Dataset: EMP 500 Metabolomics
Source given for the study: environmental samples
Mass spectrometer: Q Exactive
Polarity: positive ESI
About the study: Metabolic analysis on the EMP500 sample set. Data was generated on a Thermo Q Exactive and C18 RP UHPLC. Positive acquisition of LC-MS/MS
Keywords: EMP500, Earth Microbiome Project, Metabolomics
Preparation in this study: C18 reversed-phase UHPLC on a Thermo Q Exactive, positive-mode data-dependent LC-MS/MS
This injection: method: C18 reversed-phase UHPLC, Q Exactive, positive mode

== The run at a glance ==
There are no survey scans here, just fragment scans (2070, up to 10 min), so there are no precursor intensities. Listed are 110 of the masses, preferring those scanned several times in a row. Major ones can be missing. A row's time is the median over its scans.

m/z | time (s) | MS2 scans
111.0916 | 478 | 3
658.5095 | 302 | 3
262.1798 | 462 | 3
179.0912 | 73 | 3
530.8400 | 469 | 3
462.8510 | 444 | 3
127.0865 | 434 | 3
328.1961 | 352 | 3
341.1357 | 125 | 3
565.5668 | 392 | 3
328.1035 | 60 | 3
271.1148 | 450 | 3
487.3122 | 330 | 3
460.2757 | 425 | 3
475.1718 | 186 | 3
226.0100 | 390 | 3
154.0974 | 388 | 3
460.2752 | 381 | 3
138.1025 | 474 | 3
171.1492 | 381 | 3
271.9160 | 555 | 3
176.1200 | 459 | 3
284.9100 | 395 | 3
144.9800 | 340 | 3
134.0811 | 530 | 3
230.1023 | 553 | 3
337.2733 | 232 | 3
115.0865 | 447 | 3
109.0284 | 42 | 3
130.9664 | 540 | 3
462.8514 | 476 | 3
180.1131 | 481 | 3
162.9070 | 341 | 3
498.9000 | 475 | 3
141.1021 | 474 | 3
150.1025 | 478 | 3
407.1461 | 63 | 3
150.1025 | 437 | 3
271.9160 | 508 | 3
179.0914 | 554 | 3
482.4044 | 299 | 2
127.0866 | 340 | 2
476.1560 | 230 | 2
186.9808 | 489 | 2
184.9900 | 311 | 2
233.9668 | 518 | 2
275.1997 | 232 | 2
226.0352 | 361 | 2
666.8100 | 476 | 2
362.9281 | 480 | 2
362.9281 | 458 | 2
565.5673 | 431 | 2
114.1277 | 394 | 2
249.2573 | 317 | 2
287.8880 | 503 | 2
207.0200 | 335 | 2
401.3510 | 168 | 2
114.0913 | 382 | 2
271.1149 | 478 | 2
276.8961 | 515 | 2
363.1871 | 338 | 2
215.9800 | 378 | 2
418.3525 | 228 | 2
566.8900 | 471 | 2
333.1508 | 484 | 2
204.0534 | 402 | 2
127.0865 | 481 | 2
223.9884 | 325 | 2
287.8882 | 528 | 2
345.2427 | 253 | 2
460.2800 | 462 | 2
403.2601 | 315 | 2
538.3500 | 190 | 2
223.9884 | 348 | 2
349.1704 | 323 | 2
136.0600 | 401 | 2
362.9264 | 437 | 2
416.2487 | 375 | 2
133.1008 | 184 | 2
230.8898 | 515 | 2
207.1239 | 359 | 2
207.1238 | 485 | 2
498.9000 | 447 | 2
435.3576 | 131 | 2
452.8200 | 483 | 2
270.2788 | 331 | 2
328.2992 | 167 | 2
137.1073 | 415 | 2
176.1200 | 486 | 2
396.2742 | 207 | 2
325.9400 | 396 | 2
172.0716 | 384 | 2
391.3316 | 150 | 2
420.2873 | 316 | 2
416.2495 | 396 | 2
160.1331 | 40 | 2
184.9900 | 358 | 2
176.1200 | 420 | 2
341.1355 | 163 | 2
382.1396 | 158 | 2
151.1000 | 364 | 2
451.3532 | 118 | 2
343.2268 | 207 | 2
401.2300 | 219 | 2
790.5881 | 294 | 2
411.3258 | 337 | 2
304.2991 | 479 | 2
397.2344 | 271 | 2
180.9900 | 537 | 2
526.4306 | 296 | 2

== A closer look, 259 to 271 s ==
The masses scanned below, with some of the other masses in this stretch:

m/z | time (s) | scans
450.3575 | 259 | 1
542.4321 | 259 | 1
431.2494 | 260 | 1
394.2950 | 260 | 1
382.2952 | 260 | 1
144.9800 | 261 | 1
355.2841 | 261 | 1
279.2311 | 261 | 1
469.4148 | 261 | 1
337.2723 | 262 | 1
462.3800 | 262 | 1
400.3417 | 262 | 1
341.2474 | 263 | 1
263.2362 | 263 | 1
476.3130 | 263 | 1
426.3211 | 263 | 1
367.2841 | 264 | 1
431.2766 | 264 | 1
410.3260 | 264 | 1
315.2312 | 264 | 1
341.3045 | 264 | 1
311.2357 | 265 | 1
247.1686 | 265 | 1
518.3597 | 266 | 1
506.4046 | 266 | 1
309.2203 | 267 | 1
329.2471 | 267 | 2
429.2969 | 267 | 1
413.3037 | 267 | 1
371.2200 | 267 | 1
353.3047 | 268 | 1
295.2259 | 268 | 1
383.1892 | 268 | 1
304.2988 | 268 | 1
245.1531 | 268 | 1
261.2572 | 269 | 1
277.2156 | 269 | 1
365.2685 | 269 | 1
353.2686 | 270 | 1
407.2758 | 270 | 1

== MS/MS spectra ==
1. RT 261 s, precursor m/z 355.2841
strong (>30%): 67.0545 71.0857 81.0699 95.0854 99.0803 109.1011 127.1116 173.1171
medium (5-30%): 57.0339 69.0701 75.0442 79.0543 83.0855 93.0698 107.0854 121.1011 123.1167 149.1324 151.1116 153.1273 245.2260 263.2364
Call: The ion is C21H39O4+. Estimated probability 1.00.
Peaks: 263.2364: C18H31O+ (loss of C3H8O3); 245.2260: C18H29+; 173.1171: C9H17O3+ (loss of C12H22O); 153.1273: C10H17O+; 151.1116: C10H15O+; 149.1324: C11H17+; 127.1116: C8H15O+; 123.1167: C9H15+; 121.1011: C9H13+; 109.1011: C8H13+; 107.0854: C8H11+; 99.0803: C6H11O+; 95.0854: C7H11+; 93.0698: C7H9+; 83.0855: C6H11+; 81.0699: C6H9+; 79.0543: C6H7+; 75.0442: C3H7O2+; 71.0857: C5H11+; 69.0701: C5H9+; 67.0545: C5H7+; 57.0339: C3H5O+

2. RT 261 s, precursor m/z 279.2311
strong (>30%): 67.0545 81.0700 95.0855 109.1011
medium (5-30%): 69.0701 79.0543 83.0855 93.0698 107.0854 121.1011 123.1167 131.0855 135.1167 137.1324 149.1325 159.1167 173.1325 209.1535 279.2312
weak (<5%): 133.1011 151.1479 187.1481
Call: The ion is C18H31O2+. Estimated probability 1.00. Class: Fatty Acyls.
Peaks: 279.2312: precursor; 209.1535: C13H21O2+ (loss of C5H10); 151.1479: C11H19+ (loss of C7H12O2); 149.1325: C11H17+ (loss of C7H14O2); 137.1324: C10H17+ (loss of C8H14O2); 135.1167: C10H15+ (loss of C8H16O2); 133.1011: C10H13+ (loss of C8H18O2); 131.0855: C10H11+; 123.1167: C9H15+ (loss of C9H16O2); 121.1011: C9H13+ (loss of C9H18O2); 109.1011: C8H13+ (loss of C10H18O2); 107.0854: C8H11+ (loss of C10H20O2); 95.0855: C7H11+ (loss of C11H20O2); 93.0698: C7H9+ (loss of C11H22O2); 83.0855: C6H11+ (loss of C12H20O2); 81.0700: C6H9+ (loss of C12H22O2); 79.0543: C6H7+; 69.0701: C5H9+; 67.0545: C5H7+

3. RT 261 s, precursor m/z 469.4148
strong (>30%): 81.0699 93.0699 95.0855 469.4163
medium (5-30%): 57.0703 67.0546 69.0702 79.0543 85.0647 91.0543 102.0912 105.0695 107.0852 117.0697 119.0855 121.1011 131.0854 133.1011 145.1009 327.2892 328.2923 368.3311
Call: Ranked ion formulas (unconfirmed): C31H53N2O+ 0.63. The first would be C31H52N2O as [M+H]+. Under C31H53N2O+: peaks explained: 368.3311 C26H42N+, 145.1009 C11H13+, 133.1011 C10H13+, 131.0854 C10H11+, 121.1011 C9H13+, 119.0855 C9H11+, 117.0697 C9H9+, 107.0852 C8H11+, 105.0695 C8H9+, 102.0912 C5H12NO+, 95.0855 C7H11+, 93.0699 C7H9+, 91.0543 C7H7+, 85.0647 C5H9O+, 81.0699 C6H9+, 79.0543 C6H7+, 69.0702 C5H9+, 67.0546 C5H7+, 57.0703 C4H9+.

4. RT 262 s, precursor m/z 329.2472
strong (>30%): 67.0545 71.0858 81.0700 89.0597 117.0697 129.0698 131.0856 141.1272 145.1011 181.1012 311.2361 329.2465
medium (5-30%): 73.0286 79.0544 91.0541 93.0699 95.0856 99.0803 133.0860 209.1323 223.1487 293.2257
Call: The ion is C22H33O2+. Estimated probability 1.00.
Peaks: 329.2465: precursor; 311.2361: C22H31O+ (loss of H2O); 293.2257: C22H29+ (loss of 2 H2O); 145.1011: C11H13+ (loss of C11H20O2); 141.1272: C9H17O+ (loss of C13H16O); 131.0856: C10H11+ (loss of C12H22O2); 129.0698: C10H9+; 117.0697: C9H9+; 99.0803: C6H11O+; 95.0856: C7H11+; 93.0699: C7H9+; 91.0541: C7H7+; 81.0700: C6H9+; 79.0544: C6H7+; 73.0286: C3H5O2+; 71.0858: C5H11+; 67.0545: C5H7+

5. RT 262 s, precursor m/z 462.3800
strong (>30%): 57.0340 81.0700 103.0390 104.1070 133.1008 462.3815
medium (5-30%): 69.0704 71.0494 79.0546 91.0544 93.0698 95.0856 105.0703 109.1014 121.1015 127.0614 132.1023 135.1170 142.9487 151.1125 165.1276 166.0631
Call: By mass alone: 165.1276 C11H17O+, 135.1170 C10H15+, 133.1008 C10H13+, 132.1023 C6H14NO2+, 121.1015 C9H13+, 109.1014 C8H13+, 105.0703 C8H9+, 104.1070 C5H14NO+, 103.0390 C4H7O3+, 95.0856 C7H11+, 93.0698 C7H9+, 91.0544 C7H7+, 81.0700 C6H9+, 79.0546 C6H7+, 71.0494 C4H7O+, 69.0704 C5H9+, 57.0340 C3H5O+. Often a marker: 104.1070 (choline); isomers are possible. Ranked ion formulas (unconfirmed): C25H52NO6+ 0.11.

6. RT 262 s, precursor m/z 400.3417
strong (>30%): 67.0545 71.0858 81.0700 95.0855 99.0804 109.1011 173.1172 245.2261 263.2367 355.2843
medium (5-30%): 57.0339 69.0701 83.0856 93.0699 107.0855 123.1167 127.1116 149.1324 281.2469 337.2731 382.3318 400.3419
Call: Tentative composition C23H46NO4+. Estimated probability 0.78.
Peaks: 400.3419: precursor; 382.3318: C23H44NO3+ (loss of H2O); 355.2843: C21H39O4+ (loss of C2H7N); 337.2731: C21H37O3+; 281.2469: C18H33O2+ (loss of C5H13NO2); 173.1172: C9H17O3+; 149.1324: C11H17+; 127.1116: C8H15O+; 123.1167: C9H15+; 109.1011: C8H13+; 107.0855: C8H11+; 99.0804: C6H11O+; 95.0855: C7H11+; 93.0699: C7H9+; 83.0856: C6H11+; 81.0700: C6H9+; 71.0858: C5H11+; 69.0701: C5H9+; 67.0545: C5H7+; 57.0339: C3H5O+

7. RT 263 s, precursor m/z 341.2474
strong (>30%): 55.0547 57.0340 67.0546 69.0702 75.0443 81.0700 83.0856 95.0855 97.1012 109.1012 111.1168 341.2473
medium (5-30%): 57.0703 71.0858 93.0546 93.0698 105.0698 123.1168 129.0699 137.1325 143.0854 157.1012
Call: Likely formula C23H32O2 ([M+H]+, ion C23H33O2+). Estimated probability 0.72. Class: Steroids and steroid derivatives. A better scan would help confirm this.
Ranked candidates for C23H32O2 [M+H]+: CC(=O)C(C)C1CCC2C3CCC4=CC(=O)C=CC4(C)C3CCC12C (in silico) 0.08; CCCC(=O)C1CCC2C3CCC4=CC(=O)C=CC4(C)C3CCC12C 0.03; none of these 0.89
Peaks: 341.2473: precursor; 157.1012: C12H13+ (loss of C11H20O2); 143.0854: C11H11+ (loss of C12H22O2); 137.1325: C10H17+; 129.0699: C10H9+; 123.1168: C9H15+; 111.1168: C8H15+; 109.1012: C8H13+; 105.0698: C8H9+; 97.1012: C7H13+; 95.0855: C7H11+; 93.0698: C7H9+; 83.0856: C6H11+; 81.0700: C6H9+; 75.0443: C3H7O2+; 71.0858: C5H11+; 69.0702: C5H9+; 67.0546: C5H7+; 57.0703: C4H9+; 57.0340: C3H5O+; 55.0547: C4H7+

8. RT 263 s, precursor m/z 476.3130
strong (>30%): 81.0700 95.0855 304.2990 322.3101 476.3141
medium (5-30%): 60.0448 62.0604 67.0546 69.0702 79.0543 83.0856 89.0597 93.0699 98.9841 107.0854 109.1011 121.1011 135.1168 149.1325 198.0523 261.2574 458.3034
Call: Likely formula C24H46NO6P ([M+H]+, ion C24H47NO6P+). Estimated probability 0.89.
Peaks: 476.3141: precursor; 458.3034: C24H45NO5P+ (loss of H2O); 322.3101: C21H40NO+ (loss of C3H7O5P); 304.2990: C21H38N+ (loss of C3H9O6P); 261.2574: C19H33+; 198.0523: C5H13NO5P+; 149.1325: C11H17+; 135.1168: C10H15+; 121.1011: C9H13+; 109.1011: C8H13+; 107.0854: C8H11+; 98.9841: H4O4P+; 95.0855: C7H11+; 93.0699: C7H9+; 83.0856: C6H11+; 81.0700: C6H9+; 79.0543: C6H7+; 69.0702: C5H9+; 67.0546: C5H7+; 62.0604: C2H8NO+; 60.0448: C2H6NO+

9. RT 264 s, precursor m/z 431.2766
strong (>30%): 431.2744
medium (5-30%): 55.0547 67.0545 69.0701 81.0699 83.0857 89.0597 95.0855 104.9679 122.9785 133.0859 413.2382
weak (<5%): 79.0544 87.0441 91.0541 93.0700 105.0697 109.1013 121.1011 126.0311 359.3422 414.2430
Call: Likely formula C24H40O5 ([M+Na]+, ion C24H40NaO5+). Estimated probability 0.76.
Peaks: 431.2744: precursor; 126.0311: C6H6O3+•; 121.1011: C9H13+; 109.1013: C8H13+; 105.0697: C8H9+; 95.0855: C7H11+; 93.0700: C7H9+; 91.0541: C7H7+; 87.0441: C4H7O2+; 83.0857: C6H11+; 81.0699: C6H9+; 79.0544: C6H7+; 69.0701: C5H9+; 67.0545: C5H7+; 55.0547: C4H7+

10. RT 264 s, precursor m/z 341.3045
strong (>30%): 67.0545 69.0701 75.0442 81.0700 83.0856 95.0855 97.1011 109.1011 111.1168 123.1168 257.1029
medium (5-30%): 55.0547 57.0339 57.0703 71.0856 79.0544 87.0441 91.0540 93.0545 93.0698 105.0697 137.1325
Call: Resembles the [M+H-H2O]+ spectrum of MG 18:1 (m/z 339.2894); the precursor differs by +H2. That gives C21H41O3+. Treat the relationship as a lead only.
Peaks: 137.1325: C10H17+; 123.1168: C9H15+; 111.1168: C8H15+; 109.1011: C8H13+; 105.0697: C8H9+; 97.1011: C7H13+; 95.0855: C7H11+; 93.0698: C7H9+; 91.0540: C7H7+; 83.0856: C6H11+; 81.0700: C6H9+; 79.0544: C6H7+; 71.0856: C5H11+; 69.0701: C5H9+; 67.0545: C5H7+; 57.0703: C4H9+; 57.0339: C3H5O+; 55.0547: C4H7+

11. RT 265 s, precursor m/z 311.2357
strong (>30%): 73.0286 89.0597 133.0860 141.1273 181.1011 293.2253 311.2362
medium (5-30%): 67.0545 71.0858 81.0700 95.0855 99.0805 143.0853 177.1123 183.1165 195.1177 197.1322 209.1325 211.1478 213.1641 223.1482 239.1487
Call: The ion is C22H31O+. A better scan would help confirm this. Estimated probability 0.96.
Peaks: 311.2362: precursor; 293.2253: C22H29+ (loss of H2O); 223.1482: C17H19+ (loss of C5H12O); 213.1641: C16H21+ (loss of C6H10O); 211.1478: C16H19+ (loss of C6H12O); 209.1325: C16H17+ (loss of C6H14O); 197.1322: C15H17+ (loss of C7H14O); 195.1177: C15H15+ (loss of C7H16O); 183.1165: C14H15+ (loss of C8H16O); 181.1011: C14H13+ (loss of C8H18O); 143.0853: C11H11+ (loss of C11H20O); 141.1273: C9H17O+ (loss of C13H14); 99.0805: C6H11O+; 95.0855: C7H11+; 81.0700: C6H9+; 71.0858: C5H11+; 67.0545: C5H7+

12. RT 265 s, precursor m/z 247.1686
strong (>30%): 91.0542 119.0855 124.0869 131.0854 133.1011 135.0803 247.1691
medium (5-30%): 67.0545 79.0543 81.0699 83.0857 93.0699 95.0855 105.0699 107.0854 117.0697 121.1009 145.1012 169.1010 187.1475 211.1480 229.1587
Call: The ion is C16H23O2+. Estimated probability 1.00.
Peaks: 247.1691: precursor; 229.1587: C16H21O+ (loss of H2O); 211.1480: C16H19+ (loss of 2 H2O); 187.1475: C14H19+ (loss of C2H4O2); 169.1010: C13H13+; 145.1012: C11H13+ (loss of C5H10O2); 135.0803: C9H11O+ (loss of C7H12O); 133.1011: C10H13+ (loss of C6H10O2); 131.0854: C10H11+ (loss of C6H12O2); 121.1009: C9H13+ (loss of C7H10O2); 119.0855: C9H11+ (loss of C7H12O2); 117.0697: C9H9+ (loss of C7H14O2); 107.0854: C8H11+ (loss of C8H12O2); 105.0699: C8H9+ (loss of C8H14O2); 95.0855: C7H11+ (loss of C9H12O2); 93.0699: C7H9+ (loss of C9H14O2); 91.0542: C7H7+ (loss of C9H16O2); 83.0857: C6H11+ (loss of C10H12O2); 81.0699: C6H9+ (loss of C10H14O2); 79.0543: C6H7+ (loss of C10H16O2); 67.0545: C5H7+ (loss of C11H16O2)

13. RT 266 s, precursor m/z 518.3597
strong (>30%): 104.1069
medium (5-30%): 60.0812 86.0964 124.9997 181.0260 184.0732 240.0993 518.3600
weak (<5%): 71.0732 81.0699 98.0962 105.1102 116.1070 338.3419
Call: Tentatively the lipid LPC O-19:3 (C27H52NO6P, [M+H]+). Estimated probability 0.60.
Peaks: 518.3600: precursor; 240.0993: C8H19NO5P+; 184.0732: C5H15NO4P+; 181.0260: C5H10O5P+; 124.9997: C2H6O4P+; 116.1070: C6H14NO+; 104.1069: C5H14NO+; 86.0964: C5H12N+; 60.0812: C3H10N+

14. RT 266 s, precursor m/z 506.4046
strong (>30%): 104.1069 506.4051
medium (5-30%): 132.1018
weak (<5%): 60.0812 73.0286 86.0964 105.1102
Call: Formula only (level 4): ion C27H56NO7+; adduct uncertain.

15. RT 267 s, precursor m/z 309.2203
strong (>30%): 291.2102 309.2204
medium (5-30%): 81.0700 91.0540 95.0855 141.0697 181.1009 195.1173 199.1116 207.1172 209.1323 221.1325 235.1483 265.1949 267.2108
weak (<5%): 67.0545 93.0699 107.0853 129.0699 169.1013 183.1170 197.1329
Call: The ion is C22H29O+. Estimated probability 0.92.
Peaks: 309.2204: precursor; 291.2102: C22H27+ (loss of H2O); 267.2108: C20H27+ (loss of C2H2O); 265.1949: C20H25+ (loss of C2H4O); 235.1483: C18H19+ (loss of C4H10O); 221.1325: C17H17+ (loss of C5H12O); 209.1323: C16H17+ (loss of C6H12O); 207.1172: C16H15+ (loss of C6H14O); 199.1116: C14H15O+ (loss of C8H14); 197.1329: C15H17+ (loss of C7H12O); 195.1173: C15H15+ (loss of C7H14O); 183.1170: C14H15+ (loss of C8H14O); 181.1009: C14H13+ (loss of C8H16O); 169.1013: C13H13+ (loss of C9H16O); 141.0697: C11H9+ (loss of C11H20O); 129.0699: C10H9+ (loss of C12H20O); 107.0853: C8H11+; 95.0855: C7H11+; 93.0699: C7H9+; 91.0540: C7H7+; 81.0700: C6H9+; 67.0545: C5H7+

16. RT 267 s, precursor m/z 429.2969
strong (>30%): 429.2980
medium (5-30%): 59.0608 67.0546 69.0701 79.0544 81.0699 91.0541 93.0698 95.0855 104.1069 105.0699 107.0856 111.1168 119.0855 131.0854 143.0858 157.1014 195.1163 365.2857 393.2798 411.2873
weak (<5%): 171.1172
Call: Neutral losses: H2O to 411.2873. Ranked ion formulas (unconfirmed): C23H37N6O2+ 0.65; C22H41N2O6+ 0.11. The first would be C23H36N6O2 as [M+H]+. Under C23H37N6O2+: assigned ions: 411.2873 C23H35N6O+, 195.1163 C15H15+, 171.1172 C13H15+, 157.1014 C12H13+, 143.0858 C11H11+, 131.0854 C10H11+, 119.0855 C9H11+, 111.1168 C8H15+, 107.0856 C8H11+, 105.0699 C8H9+, 104.1069 C5H14NO+, 95.0855 C7H11+, 93.0698 C7H9+, 91.0541 C7H7+, 81.0699 C6H9+, 79.0544 C6H7+, 69.0701 C5H9+, 67.0546 C5H7+, 59.0608 C2H7N2+.

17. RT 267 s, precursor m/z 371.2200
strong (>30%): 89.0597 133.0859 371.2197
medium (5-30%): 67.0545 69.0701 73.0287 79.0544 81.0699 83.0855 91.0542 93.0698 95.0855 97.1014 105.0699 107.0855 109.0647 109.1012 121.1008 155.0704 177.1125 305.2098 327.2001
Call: Tentative composition C21H32NaO4+. A better scan would help confirm this. Estimated probability 0.73.
Ranked candidates for C21H32O4 [M+Na]+: [10]-Gingerdione, CCCCCCCCCC(=O)CC(=O)CCc1ccc(O)c(OC)c1 0.08; 6-hydroxy-1-(4-hydroxy-3-methoxyphenyl)tetradec-4-en-3-one, CCCCCCCCC(O)C=CC(=O)CCc1ccc(O)c(OC)c1 0.03; none of these 0.89
Peaks: 371.2197: precursor; 155.0704: C8H11O3+; 121.1008: C9H13+; 109.1012: C8H13+; 109.0647: C7H9O+; 107.0855: C8H11+; 105.0699: C8H9+; 97.1014: C7H13+; 95.0855: C7H11+; 93.0698: C7H9+; 91.0542: C7H7+; 83.0855: C6H11+; 81.0699: C6H9+; 79.0544: C6H7+; 73.0287: C3H5O2+; 69.0701: C5H9+; 67.0545: C5H7+

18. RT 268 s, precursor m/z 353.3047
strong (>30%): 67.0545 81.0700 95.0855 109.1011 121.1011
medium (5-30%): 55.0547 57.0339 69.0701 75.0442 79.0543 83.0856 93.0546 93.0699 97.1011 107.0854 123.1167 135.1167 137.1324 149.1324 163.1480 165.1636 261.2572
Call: The ion is C22H41O3+. Estimated probability 1.00. Class: Glycerolipids.
Peaks: 261.2572: C19H33+ (loss of C3H8O3); 165.1636: C12H21+ (loss of C10H20O3); 163.1480: C12H19+ (loss of C10H22O3); 149.1324: C11H17+; 137.1324: C10H17+; 135.1167: C10H15+; 123.1167: C9H15+; 121.1011: C9H13+; 109.1011: C8H13+; 107.0854: C8H11+; 97.1011: C7H13+; 95.0855: C7H11+; 93.0699: C7H9+; 93.0546: C3H9O3+; 83.0856: C6H11+; 81.0700: C6H9+; 79.0543: C6H7+; 75.0442: C3H7O2+; 69.0701: C5H9+; 67.0545: C5H7+; 57.0339: C3H5O+; 55.0547: C4H7+

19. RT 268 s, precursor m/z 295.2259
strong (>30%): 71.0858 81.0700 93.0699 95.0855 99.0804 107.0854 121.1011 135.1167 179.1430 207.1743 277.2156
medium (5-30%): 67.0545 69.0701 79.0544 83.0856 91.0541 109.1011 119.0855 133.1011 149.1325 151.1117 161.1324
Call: Tentatively the lipid FA 18:3;O (C18H30O3, [M+H]+). Estimated probability 0.52.
Peaks: 277.2156: C18H29O2+ (loss of H2O); 207.1743: C14H23O+ (loss of C4H8O2); 179.1430: C12H19O+ (loss of C6H12O2); 161.1324: C12H17+ (loss of C6H14O3); 151.1117: C10H15O+ (loss of C8H16O2); 149.1325: C11H17+ (loss of C7H14O3); 135.1167: C10H15+ (loss of C8H16O3); 133.1011: C10H13+ (loss of C8H18O3); 121.1011: C9H13+ (loss of C9H18O3); 119.0855: C9H11+ (loss of C9H20O3); 109.1011: C8H13+ (loss of C10H18O3); 107.0854: C8H11+ (loss of C10H20O3); 99.0804: C6H11O+ (loss of C12H20O2); 95.0855: C7H11+; 93.0699: C7H9+; 91.0541: C7H7+; 83.0856: C6H11+; 81.0700: C6H9+; 79.0544: C6H7+; 71.0858: C5H11+; 69.0701: C5H9+; 67.0545: C5H7+

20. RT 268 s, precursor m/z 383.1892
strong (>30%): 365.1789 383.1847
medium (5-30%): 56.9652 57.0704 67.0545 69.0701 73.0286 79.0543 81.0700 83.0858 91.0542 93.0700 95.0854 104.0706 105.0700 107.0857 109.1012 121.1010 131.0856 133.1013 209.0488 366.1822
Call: Formula only (level 4): ion C20H31O5S+; adduct uncertain.
Peaks: 383.1847: precursor; 365.1789: C20H29O4S+ (loss of H2O); 133.1013: C10H13+; 131.0856: C10H11+; 121.1010: C9H13+; 109.1012: C8H13+; 107.0857: C8H11+; 105.0700: C8H9+; 95.0854: C7H11+; 93.0700: C7H9+; 91.0542: C7H7+; 83.0858: C6H11+; 81.0700: C6H9+; 79.0543: C6H7+; 73.0286: C3H5O2+; 69.0701: C5H9+; 67.0545: C5H7+; 57.0704: C4H9+

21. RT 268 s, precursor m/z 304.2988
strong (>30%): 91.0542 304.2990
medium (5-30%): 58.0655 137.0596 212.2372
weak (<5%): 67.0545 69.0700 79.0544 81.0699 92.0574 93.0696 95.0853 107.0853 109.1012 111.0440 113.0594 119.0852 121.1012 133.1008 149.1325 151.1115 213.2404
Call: [M]+ of C21H38N; a weak lead is Benzododecinium, CCCCCCCCCCCC[N+](C)(C)Cc1ccccc1 or something close to it. Estimated probability 0.67. Class: Benzene and substituted derivatives.
Peaks: 304.2990: precursor; 212.2372: C14H30N+ (loss of C7H8); 95.0853: C7H11+; 91.0542: C7H7+; 81.0699: C6H9+; 67.0545: C5H7+; 58.0655: C3H8N+

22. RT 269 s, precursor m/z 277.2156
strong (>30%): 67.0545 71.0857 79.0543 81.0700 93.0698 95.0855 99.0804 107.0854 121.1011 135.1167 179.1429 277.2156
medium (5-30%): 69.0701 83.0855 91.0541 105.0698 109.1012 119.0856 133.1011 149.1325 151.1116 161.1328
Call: Elutes with scan 19, and the two masses fit one molecule, C18H30O3, as [M+H]+ there and [M+H-H2O]+ here. The ion is then C18H29O2+.
Peaks: 277.2156: precursor; 179.1429: C12H19O+ (loss of C6H10O); 161.1328: C12H17+ (loss of C6H12O2); 151.1116: C10H15O+ (loss of C8H14O); 149.1325: C11H17+ (loss of C7H12O2); 135.1167: C10H15+ (loss of C8H14O2); 133.1011: C10H13+ (loss of C8H16O2); 121.1011: C9H13+ (loss of C9H16O2); 119.0856: C9H11+ (loss of C9H18O2); 109.1012: C8H13+ (loss of C10H16O2); 107.0854: C8H11+ (loss of C10H18O2); 105.0698: C8H9+ (loss of C10H20O2); 99.0804: C6H11O+ (loss of C12H18O); 95.0855: C7H11+ (loss of C11H18O2); 93.0698: C7H9+ (loss of C11H20O2); 91.0541: C7H7+ (loss of C11H22O2); 83.0855: C6H11+ (loss of C12H18O2); 81.0700: C6H9+ (loss of C12H20O2); 79.0543: C6H7+ (loss of C12H22O2); 71.0857: C5H11+; 69.0701: C5H9+; 67.0545: C5H7+

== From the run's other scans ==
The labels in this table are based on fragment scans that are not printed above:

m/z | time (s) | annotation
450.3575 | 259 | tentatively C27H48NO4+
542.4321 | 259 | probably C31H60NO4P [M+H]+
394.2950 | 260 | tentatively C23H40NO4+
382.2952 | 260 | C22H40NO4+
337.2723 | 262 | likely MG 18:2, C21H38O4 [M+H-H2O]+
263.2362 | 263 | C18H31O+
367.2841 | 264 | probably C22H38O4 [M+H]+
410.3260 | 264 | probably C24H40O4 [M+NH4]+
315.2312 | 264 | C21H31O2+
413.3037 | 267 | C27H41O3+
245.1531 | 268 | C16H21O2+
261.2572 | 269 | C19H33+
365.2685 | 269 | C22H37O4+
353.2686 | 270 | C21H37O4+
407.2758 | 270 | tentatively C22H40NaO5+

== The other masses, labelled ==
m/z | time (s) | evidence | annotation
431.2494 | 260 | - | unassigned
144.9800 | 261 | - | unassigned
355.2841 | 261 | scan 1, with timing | probably [M+H]+ of the molecule that gives 337.2723 (likely MG 18:2)
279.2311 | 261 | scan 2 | C18H31O2+
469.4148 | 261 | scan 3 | unassigned
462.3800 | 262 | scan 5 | unassigned
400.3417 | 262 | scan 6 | tentatively C23H46NO4+
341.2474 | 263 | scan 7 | probably C23H32O2 [M+H]+
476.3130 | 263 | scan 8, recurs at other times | probably C24H46NO6P [M+H]+ (perhaps background, or a peak's tail)
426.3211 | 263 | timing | probably [M+NH4]+ of the molecule that gives 431.2766 (C24H40O5)
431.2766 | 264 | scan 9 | probably C24H40O5 [M+Na]+
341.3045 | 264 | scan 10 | C21H41O3+
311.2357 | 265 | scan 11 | probably C22H31O+
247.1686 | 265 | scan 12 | C16H23O2+
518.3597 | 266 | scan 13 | tentatively LPC O-19:3, C27H52NO6P [M+H]+
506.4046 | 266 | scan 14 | C27H56NO7+
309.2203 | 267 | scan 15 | C22H29O+
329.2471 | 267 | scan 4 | C22H33O2+
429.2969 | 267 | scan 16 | unassigned
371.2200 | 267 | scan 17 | tentatively C21H32NaO4+
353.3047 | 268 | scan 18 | C22H41O3+
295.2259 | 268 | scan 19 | tentatively FA 18:3;O, C18H30O3 [M+H]+
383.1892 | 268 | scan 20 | C20H31O5S+
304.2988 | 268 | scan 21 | tentatively Benzododecinium or an isomer, C21H38N [M]+, usually a lab contaminant
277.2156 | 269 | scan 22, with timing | probably [M+H-H2O]+ of the molecule that gives 295.2259 (tentatively FA 18:3;O)

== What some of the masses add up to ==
- At 262 s, 2 masses probably come from one molecule, likely MG 18:2 (C21H38O4): 337.2723 [M+H-H2O]+ and 355.2841 [M+H]+.
- At 264 s, 2 masses probably come from one molecule, C24H40O5: 431.2766 [M+Na]+ and 426.3211 [M+NH4]+.
- At 268 s, 2 masses probably come from one molecule, tentatively FA 18:3;O (C18H30O3): 295.2259 [M+H]+ and 277.2156 [M+H-H2O]+.